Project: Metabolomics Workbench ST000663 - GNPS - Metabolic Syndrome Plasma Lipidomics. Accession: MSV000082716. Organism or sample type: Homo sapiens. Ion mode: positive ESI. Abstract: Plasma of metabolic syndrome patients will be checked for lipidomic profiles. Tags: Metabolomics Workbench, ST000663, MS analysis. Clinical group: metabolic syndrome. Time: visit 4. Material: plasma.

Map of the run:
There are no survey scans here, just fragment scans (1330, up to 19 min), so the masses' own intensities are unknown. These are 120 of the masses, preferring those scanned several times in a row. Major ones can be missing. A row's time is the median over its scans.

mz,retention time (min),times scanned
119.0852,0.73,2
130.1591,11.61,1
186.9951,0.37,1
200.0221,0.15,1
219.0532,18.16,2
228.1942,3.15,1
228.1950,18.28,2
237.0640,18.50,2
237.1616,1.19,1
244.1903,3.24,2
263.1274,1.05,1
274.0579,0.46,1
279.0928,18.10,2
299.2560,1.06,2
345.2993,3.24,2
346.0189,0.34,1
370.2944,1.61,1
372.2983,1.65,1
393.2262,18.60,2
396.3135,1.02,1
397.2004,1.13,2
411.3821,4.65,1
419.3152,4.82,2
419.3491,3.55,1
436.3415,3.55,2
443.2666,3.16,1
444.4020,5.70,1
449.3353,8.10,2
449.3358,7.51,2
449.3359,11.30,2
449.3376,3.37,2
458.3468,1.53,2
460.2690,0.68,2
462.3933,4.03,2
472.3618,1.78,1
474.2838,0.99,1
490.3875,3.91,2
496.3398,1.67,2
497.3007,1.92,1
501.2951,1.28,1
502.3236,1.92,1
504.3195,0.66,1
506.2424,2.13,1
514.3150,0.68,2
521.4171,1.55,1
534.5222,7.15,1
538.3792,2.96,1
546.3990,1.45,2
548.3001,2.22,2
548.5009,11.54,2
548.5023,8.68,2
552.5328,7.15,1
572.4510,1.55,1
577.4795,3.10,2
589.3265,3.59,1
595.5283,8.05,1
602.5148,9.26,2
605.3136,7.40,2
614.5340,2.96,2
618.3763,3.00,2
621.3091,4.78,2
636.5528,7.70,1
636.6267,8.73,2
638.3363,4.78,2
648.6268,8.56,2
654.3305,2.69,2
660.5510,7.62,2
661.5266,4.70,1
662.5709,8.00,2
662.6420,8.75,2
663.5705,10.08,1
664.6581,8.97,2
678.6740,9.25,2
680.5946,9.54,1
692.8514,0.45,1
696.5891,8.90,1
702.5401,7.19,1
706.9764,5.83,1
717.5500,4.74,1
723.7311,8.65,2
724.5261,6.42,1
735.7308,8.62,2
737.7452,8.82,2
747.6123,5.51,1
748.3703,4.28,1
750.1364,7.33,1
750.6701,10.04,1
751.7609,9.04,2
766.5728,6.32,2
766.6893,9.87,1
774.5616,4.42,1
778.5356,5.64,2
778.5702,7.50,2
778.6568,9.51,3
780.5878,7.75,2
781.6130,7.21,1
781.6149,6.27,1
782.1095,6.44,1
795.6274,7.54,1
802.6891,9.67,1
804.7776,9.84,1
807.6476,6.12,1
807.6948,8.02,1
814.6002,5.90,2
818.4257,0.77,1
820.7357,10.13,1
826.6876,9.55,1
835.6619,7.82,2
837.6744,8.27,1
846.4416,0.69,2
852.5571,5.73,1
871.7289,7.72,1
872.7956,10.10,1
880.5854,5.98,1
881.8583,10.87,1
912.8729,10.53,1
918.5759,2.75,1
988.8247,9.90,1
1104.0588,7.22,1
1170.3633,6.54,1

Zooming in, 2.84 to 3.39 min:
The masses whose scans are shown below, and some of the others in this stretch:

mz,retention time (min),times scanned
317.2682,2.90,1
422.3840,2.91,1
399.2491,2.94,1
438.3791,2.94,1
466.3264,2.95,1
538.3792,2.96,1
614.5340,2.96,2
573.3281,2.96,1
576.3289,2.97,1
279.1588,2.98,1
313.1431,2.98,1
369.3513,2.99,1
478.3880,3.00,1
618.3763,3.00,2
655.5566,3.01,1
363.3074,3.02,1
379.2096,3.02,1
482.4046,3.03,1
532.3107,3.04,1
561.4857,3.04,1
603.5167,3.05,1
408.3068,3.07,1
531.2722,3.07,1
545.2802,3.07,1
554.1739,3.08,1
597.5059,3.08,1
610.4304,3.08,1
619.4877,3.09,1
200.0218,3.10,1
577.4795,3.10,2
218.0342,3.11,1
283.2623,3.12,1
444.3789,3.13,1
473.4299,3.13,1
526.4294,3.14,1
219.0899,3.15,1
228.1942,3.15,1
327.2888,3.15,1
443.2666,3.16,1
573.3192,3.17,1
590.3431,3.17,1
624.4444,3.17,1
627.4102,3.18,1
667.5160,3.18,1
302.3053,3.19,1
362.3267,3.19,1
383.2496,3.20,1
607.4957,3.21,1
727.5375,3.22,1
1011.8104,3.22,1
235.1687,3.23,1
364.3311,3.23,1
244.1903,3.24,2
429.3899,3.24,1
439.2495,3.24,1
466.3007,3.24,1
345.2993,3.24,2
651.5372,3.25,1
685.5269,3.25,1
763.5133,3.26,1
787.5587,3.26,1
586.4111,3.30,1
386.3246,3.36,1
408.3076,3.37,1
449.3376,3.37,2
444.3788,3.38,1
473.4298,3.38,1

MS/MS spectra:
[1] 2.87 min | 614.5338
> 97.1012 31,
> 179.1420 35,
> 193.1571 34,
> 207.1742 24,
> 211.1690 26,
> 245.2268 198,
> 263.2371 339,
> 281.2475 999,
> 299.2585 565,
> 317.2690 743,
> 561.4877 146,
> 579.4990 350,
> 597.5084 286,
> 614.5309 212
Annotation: Ion formula C36H72NO6+; adduct and structure open.
Peak formulas, by exact mass: 245.2268 C18H29+; 263.2371 C18H31O+; 281.2475 C18H33O2+; 299.2585 C18H35O3+; 317.2690 C18H37O4+; 561.4877 C36H65O4+ (2 H2O + NH3 lost); 579.4990 C36H67O5+ (H2O + NH3 lost); 597.5084 C36H69O6+ (NH3 lost); 614.5309 C36H72NO6+ precursor

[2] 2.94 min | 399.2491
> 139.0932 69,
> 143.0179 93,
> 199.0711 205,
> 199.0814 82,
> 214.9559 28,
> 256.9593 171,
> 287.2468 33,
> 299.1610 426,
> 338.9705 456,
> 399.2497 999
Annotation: Tentative composition C18H40O7P+.

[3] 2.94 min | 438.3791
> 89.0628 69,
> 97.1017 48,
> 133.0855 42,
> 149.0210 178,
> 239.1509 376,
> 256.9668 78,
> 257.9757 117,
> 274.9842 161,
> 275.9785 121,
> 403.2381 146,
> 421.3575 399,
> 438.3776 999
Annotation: Ion formula C23H52NO6+; adduct and structure open. A better scan would help confirm this.

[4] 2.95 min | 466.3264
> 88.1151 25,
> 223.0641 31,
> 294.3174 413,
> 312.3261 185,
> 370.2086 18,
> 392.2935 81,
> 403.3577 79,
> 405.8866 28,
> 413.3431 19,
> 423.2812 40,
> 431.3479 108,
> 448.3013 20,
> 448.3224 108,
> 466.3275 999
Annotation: Likely the lipid LPE O-18:1 (C23H48NO6P, [M+H]+).
Peak formulas, by exact mass: 294.3174 C20H40N+; 312.3261 C20H42NO+; 392.2935 C20H43NO4P+ (C3H6O2 lost); 466.3275 C23H49NO6P+ precursor

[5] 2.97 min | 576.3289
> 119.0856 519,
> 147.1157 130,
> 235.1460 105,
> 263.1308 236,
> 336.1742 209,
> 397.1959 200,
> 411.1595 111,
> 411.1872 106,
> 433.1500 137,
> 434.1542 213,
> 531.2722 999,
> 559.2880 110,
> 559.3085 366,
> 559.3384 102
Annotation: Neutral losses: C2H7N to 531.2722. By mass alone: 119.0856 C9H11+.

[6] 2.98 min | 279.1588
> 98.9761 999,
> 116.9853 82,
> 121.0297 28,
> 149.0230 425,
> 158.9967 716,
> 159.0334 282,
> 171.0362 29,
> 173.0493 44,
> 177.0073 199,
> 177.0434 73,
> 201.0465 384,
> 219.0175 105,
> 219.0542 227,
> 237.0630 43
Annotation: Reads as calcium adduct ion (CaC10H27N2O4+).

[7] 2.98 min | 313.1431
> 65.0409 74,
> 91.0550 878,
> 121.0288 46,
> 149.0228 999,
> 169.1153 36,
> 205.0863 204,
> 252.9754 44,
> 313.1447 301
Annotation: Likely Benzyl butyl phthalate, CCCCOC(=O)c1ccccc1C(=O)OCc1ccccc1 or a close isomer (C19H20O4, [M+H]+). Class: Benzene and substituted derivatives.
Peak formulas, by exact mass: 91.0550 C7H7+; 121.0288 C7H5O2+; 149.0228 C8H5O3+; 205.0863 C12H13O3+; 313.1447 C19H21O4+ precursor
Chance of each structure for C19H20O4 [M+H]+: Benzyl butyl phthalate, CCCCOC(=O)c1ccccc1C(=O)OCc1ccccc1: 45%; other: 55%

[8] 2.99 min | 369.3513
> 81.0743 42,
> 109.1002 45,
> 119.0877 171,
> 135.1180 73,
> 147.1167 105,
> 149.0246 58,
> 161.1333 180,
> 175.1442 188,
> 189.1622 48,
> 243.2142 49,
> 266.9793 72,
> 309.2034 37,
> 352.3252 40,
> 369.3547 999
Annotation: Tentative composition C27H45+.

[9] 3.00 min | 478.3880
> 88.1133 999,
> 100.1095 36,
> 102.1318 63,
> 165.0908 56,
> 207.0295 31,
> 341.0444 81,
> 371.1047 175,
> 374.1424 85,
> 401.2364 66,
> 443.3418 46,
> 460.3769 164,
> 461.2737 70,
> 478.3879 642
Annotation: Tentative composition C29H52NO4+. Class: Steroids and steroid derivatives.
Peak formulas, by exact mass: 88.1133 C5H14N+; 165.0908 C10H13O2+; 460.3769 C29H50NO3+ (H2O lost); 478.3879 C29H52NO4+ precursor

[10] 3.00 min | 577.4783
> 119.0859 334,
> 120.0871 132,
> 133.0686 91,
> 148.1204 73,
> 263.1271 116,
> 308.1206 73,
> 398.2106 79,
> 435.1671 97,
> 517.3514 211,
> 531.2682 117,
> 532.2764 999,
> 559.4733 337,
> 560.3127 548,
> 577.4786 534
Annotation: Tentative composition C36H65O5+. A better scan would help confirm this.

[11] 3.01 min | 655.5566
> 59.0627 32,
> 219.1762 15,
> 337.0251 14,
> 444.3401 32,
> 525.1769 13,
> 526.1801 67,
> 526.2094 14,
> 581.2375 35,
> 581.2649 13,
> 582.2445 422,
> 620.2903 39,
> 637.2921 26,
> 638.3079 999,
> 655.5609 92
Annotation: Tentative composition C38H75N2O6+. This ion alone may not settle the call. Much of the strong signal is not assigned to this ion.

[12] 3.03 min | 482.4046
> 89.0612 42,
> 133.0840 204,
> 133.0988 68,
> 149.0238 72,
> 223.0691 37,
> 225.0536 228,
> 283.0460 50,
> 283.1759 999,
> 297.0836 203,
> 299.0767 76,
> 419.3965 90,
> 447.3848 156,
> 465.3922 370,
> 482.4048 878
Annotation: Ion formula C25H56NO7+; adduct and structure open. A better scan would help confirm this.

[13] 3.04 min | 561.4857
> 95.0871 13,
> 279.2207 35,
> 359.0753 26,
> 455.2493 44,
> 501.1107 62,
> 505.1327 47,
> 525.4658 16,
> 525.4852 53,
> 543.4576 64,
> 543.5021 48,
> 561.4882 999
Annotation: Tentative composition C36H65O4+. A better scan would help confirm this.

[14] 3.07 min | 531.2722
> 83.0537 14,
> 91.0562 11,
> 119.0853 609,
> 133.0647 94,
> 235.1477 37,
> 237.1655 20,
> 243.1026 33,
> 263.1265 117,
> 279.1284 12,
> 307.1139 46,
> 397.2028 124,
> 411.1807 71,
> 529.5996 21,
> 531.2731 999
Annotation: Tentative composition C33H39O6+. This ion alone may not settle the call.
Peak formulas, by exact mass: 119.0853 C9H11+; 133.0647 C9H9O+; 235.1477 C18H19+; 243.1026 C15H15O3+; 263.1265 C15H19O4+; 397.2028 C24H29O5+; 411.1807 C24H27O6+; 531.2731 C33H39O6+ precursor

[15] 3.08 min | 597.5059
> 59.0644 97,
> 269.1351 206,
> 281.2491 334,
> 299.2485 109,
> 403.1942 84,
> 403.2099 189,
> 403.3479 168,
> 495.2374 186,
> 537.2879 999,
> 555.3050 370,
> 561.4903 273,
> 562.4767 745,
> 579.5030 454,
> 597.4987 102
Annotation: Tentative composition C36H69O6+.

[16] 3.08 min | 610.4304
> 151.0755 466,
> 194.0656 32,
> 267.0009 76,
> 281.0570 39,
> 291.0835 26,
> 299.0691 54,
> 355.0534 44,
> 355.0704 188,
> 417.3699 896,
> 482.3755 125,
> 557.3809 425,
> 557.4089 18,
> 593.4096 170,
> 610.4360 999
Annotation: Likely formula C34H56O8 ([M+NH4]+, ion C34H60NO8+). Class: Prenol lipids.
Peak formulas, by exact mass: 151.0755 C9H11O2+; 482.3755 C32H50O3+•; 557.3809 C34H53O6+ (2 H2O + NH3 lost); 593.4096 C34H57O8+ (NH3 lost); 610.4360 C34H60NO8+ precursor
Chance of each structure for C34H56O8 [M+NH4]+: Cc1c(OC2OC(C(=O)O)C(O)C(O)C2O)cc2c(c1C)OC(C)(CCCC(C)CCCC(C)CCCC(C)C)CC2 (in silico): 19%; other: 81%

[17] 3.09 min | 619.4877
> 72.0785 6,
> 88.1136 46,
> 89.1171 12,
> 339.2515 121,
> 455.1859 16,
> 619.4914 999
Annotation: Tentative composition C36H68NaO6+. A better scan would help confirm this.

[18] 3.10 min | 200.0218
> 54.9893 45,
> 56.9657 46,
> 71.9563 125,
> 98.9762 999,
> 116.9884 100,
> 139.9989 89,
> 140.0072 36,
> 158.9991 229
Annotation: Reads as calcium adduct ion (CaC6H10NO4+).

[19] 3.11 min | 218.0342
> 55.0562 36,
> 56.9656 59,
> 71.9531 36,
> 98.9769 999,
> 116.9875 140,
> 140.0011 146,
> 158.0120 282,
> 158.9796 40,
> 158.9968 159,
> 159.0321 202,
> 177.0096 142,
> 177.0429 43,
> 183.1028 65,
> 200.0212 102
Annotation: Reads as calcium adduct ion (CaC6H12NO5+).

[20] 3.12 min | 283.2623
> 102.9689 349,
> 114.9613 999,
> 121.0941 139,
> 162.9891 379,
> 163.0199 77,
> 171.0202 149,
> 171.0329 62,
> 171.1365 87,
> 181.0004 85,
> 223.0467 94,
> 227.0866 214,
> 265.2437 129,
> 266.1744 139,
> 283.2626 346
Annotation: Tentative composition C18H35O2+. Possibly formed in the source. Much of the strong signal is not assigned to this ion.

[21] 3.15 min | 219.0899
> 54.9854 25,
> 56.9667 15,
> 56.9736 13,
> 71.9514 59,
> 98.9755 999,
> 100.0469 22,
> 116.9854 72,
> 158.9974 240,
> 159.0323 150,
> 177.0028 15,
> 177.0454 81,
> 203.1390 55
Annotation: Reads as metal adduct ion.

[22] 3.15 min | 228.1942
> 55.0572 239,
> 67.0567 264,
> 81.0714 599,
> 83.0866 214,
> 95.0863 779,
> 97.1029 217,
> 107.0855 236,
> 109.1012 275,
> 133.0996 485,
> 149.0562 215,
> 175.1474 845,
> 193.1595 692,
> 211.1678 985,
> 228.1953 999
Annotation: Ion formula C13H26NO2+; adduct and structure open.

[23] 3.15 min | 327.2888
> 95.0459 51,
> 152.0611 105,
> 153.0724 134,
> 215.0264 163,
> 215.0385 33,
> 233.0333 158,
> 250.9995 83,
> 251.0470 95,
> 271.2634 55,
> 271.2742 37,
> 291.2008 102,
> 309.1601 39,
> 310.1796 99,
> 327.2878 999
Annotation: Tentative composition C20H39O3+. A better scan would help confirm this.

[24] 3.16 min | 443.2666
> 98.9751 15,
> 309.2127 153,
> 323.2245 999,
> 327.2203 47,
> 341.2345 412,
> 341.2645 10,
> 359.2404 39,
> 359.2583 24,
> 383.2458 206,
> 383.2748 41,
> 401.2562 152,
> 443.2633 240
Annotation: Neutral losses: C2H2O to 401.2562, C2H4O2 to 383.2458.

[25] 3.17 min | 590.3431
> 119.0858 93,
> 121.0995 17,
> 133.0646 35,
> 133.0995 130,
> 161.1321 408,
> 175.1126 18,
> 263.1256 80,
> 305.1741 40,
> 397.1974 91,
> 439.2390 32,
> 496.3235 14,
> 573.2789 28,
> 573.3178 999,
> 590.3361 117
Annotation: Tentative formulas, best first: C34H49NNaO6+ 0.09. Neutral losses: NH3 to 573.3178. By mass alone: 161.1321 C12H17+, 119.0858 C9H11+.

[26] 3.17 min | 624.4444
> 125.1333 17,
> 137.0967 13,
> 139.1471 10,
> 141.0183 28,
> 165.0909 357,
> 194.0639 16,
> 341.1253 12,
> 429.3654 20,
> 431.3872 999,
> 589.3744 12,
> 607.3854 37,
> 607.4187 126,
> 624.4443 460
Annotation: Likely formula C35H58O8 ([M+NH4]+, ion C35H62NO8+). Class: Prenol lipids.
Peak formulas, by exact mass: 165.0909 C10H13O2+; 431.3872 C29H51O2+; 607.4187 C35H59O8+ (NH3 lost); 624.4443 C35H62NO8+ precursor
Chance of each structure for C35H58O8 [M+NH4]+: Cc1c(C)c2c(c(C)c1OC1OC(C(=O)O)C(O)C(O)C1O)CCC(C)(CCCC(C)CCCC(C)CCCC(C)C)O2 (in silico): 23%; other: 77%

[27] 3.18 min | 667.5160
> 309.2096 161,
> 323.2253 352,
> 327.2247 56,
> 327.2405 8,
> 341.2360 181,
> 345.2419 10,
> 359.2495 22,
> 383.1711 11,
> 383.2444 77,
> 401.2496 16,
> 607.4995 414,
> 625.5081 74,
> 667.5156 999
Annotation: Tentative formulas, best first: C38H72N2O5P+ 0.10. Neutral losses: C2H2O to 625.5081, C2H4O2 to 607.4995.

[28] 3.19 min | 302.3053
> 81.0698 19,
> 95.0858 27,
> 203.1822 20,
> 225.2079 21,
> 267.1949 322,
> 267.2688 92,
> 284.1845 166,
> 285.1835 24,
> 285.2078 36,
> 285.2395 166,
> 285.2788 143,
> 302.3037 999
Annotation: Tentative composition C18H40NO2+.

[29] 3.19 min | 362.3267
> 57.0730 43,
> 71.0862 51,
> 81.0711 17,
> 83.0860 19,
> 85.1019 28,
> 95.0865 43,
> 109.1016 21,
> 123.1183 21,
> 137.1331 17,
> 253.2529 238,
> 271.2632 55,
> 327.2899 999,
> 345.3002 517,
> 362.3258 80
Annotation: Likely the lipid MG 17:0 (C20H40O4, [M+NH4]+).
Peak formulas, by exact mass: 71.0862 C5H11+; 95.0865 C7H11+; 253.2529 C17H33O+; 271.2632 C17H35O2+ (C3H9NO2 lost); 327.2899 C20H39O3+ (H2O + NH3 lost); 345.3002 C20H41O4+ (NH3 lost); 362.3258 C20H44NO4+ precursor

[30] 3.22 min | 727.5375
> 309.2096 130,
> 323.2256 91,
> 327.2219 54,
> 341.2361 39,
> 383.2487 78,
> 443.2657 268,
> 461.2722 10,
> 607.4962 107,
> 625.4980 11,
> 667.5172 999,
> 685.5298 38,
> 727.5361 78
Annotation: Tentative formulas, best first: C40H76N2O7P+ 0.23. Neutral losses: C2H4O2 to 667.5172.

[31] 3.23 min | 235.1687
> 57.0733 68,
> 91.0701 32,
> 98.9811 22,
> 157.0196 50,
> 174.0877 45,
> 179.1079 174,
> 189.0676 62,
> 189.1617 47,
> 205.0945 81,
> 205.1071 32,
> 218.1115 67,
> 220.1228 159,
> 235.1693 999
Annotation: [M+H]+ of C15H22O2; best candidate, uncertain: 3,5-Ditert-butyl-4-hydroxybenzaldehyde, CC(C)(C)c1cc(C=O)cc(C(C)(C)C)c1O.

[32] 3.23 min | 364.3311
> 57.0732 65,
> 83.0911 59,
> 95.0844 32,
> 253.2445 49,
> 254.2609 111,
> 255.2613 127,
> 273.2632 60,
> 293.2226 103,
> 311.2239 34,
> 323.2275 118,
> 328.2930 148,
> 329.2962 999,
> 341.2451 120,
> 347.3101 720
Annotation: Tentative composition C22H42N3O+. This ion alone may not settle the call. Much of the strong signal is not assigned to this ion.

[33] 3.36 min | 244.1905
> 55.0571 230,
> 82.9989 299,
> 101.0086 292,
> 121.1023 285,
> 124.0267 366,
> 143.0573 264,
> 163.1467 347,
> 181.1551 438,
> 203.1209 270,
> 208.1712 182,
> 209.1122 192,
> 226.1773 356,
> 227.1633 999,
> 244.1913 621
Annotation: Ion formula C13H26NO3+; adduct and structure open.

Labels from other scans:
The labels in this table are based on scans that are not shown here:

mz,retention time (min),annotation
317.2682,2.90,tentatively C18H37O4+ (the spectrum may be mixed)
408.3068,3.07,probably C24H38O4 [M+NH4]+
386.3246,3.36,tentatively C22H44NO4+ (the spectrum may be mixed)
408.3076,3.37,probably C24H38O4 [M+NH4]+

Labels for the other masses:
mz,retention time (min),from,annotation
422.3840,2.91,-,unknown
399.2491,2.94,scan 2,tentatively C18H40O7P+
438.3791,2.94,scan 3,probably C23H52NO6+
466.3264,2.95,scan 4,"likely LPE O-18:1, C23H48NO6P [M+H]+"
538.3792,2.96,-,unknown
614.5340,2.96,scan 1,C36H72NO6+
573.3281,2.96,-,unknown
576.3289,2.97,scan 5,unknown
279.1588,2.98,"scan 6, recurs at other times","probably a calcium adduct ion (perhaps background, or a peak's tail)"
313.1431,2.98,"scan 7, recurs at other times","likely Benzyl butyl phthalate or an isomer, C19H20O4 [M+H]+, usually a lab contaminant (perhaps background, or a peak's tail)"
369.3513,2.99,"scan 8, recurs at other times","tentatively C27H45+ (perhaps background, or a peak's tail)"
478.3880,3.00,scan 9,tentatively C29H52NO4+
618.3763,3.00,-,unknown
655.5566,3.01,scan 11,tentatively C38H75N2O6+ (the spectrum may be mixed)
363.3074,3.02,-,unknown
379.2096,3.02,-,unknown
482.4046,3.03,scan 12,probably C25H56NO7+
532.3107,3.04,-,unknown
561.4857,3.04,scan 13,tentatively C36H65O4+
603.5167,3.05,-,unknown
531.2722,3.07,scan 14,tentatively C33H39O6+
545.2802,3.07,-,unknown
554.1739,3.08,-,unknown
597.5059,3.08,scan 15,tentatively C36H69O6+
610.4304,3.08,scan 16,probably C34H56O8 [M+NH4]+
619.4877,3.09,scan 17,tentatively C36H68NaO6+
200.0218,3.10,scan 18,probably a calcium adduct ion
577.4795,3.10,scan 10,tentatively C36H65O5+
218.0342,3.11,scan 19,probably a calcium adduct ion
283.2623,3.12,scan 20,tentatively C18H35O2+ (the spectrum may be mixed)
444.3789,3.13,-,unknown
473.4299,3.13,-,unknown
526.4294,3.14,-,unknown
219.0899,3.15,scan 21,probably a metal adduct ion
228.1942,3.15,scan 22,probably C13H26NO2+
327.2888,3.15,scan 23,tentatively C20H39O3+
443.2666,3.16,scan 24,unknown
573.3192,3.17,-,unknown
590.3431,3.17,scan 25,unknown
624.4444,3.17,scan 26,probably C35H58O8 [M+NH4]+
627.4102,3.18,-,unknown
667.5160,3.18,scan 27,unknown
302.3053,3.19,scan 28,tentatively C18H40NO2+
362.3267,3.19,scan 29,"likely MG 17:0, C20H40O4 [M+NH4]+"
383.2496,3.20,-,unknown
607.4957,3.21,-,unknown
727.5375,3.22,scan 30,unknown
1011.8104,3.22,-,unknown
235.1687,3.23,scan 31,"tentatively 3,5-Ditert-butyl-4-hydroxybenzaldehyde, C15H22O2 [M+H]+, usually a lab contaminant"
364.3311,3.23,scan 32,tentatively C22H42N3O+ (the spectrum may be mixed)
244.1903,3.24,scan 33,probably C13H26NO3+
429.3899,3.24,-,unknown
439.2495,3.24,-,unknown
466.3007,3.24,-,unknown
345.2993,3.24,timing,probably [M+H]+ of the molecule that gives 362.3267 (likely MG 17:0)
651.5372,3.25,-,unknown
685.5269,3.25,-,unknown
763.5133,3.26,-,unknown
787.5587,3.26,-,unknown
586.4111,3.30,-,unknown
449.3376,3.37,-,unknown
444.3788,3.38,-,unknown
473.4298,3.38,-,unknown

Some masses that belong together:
- At 3.19 min, 2 masses probably come from one molecule, likely MG 17:0 (C20H40O4): 362.3267 [M+NH4]+ and 345.2993 [M+H]+.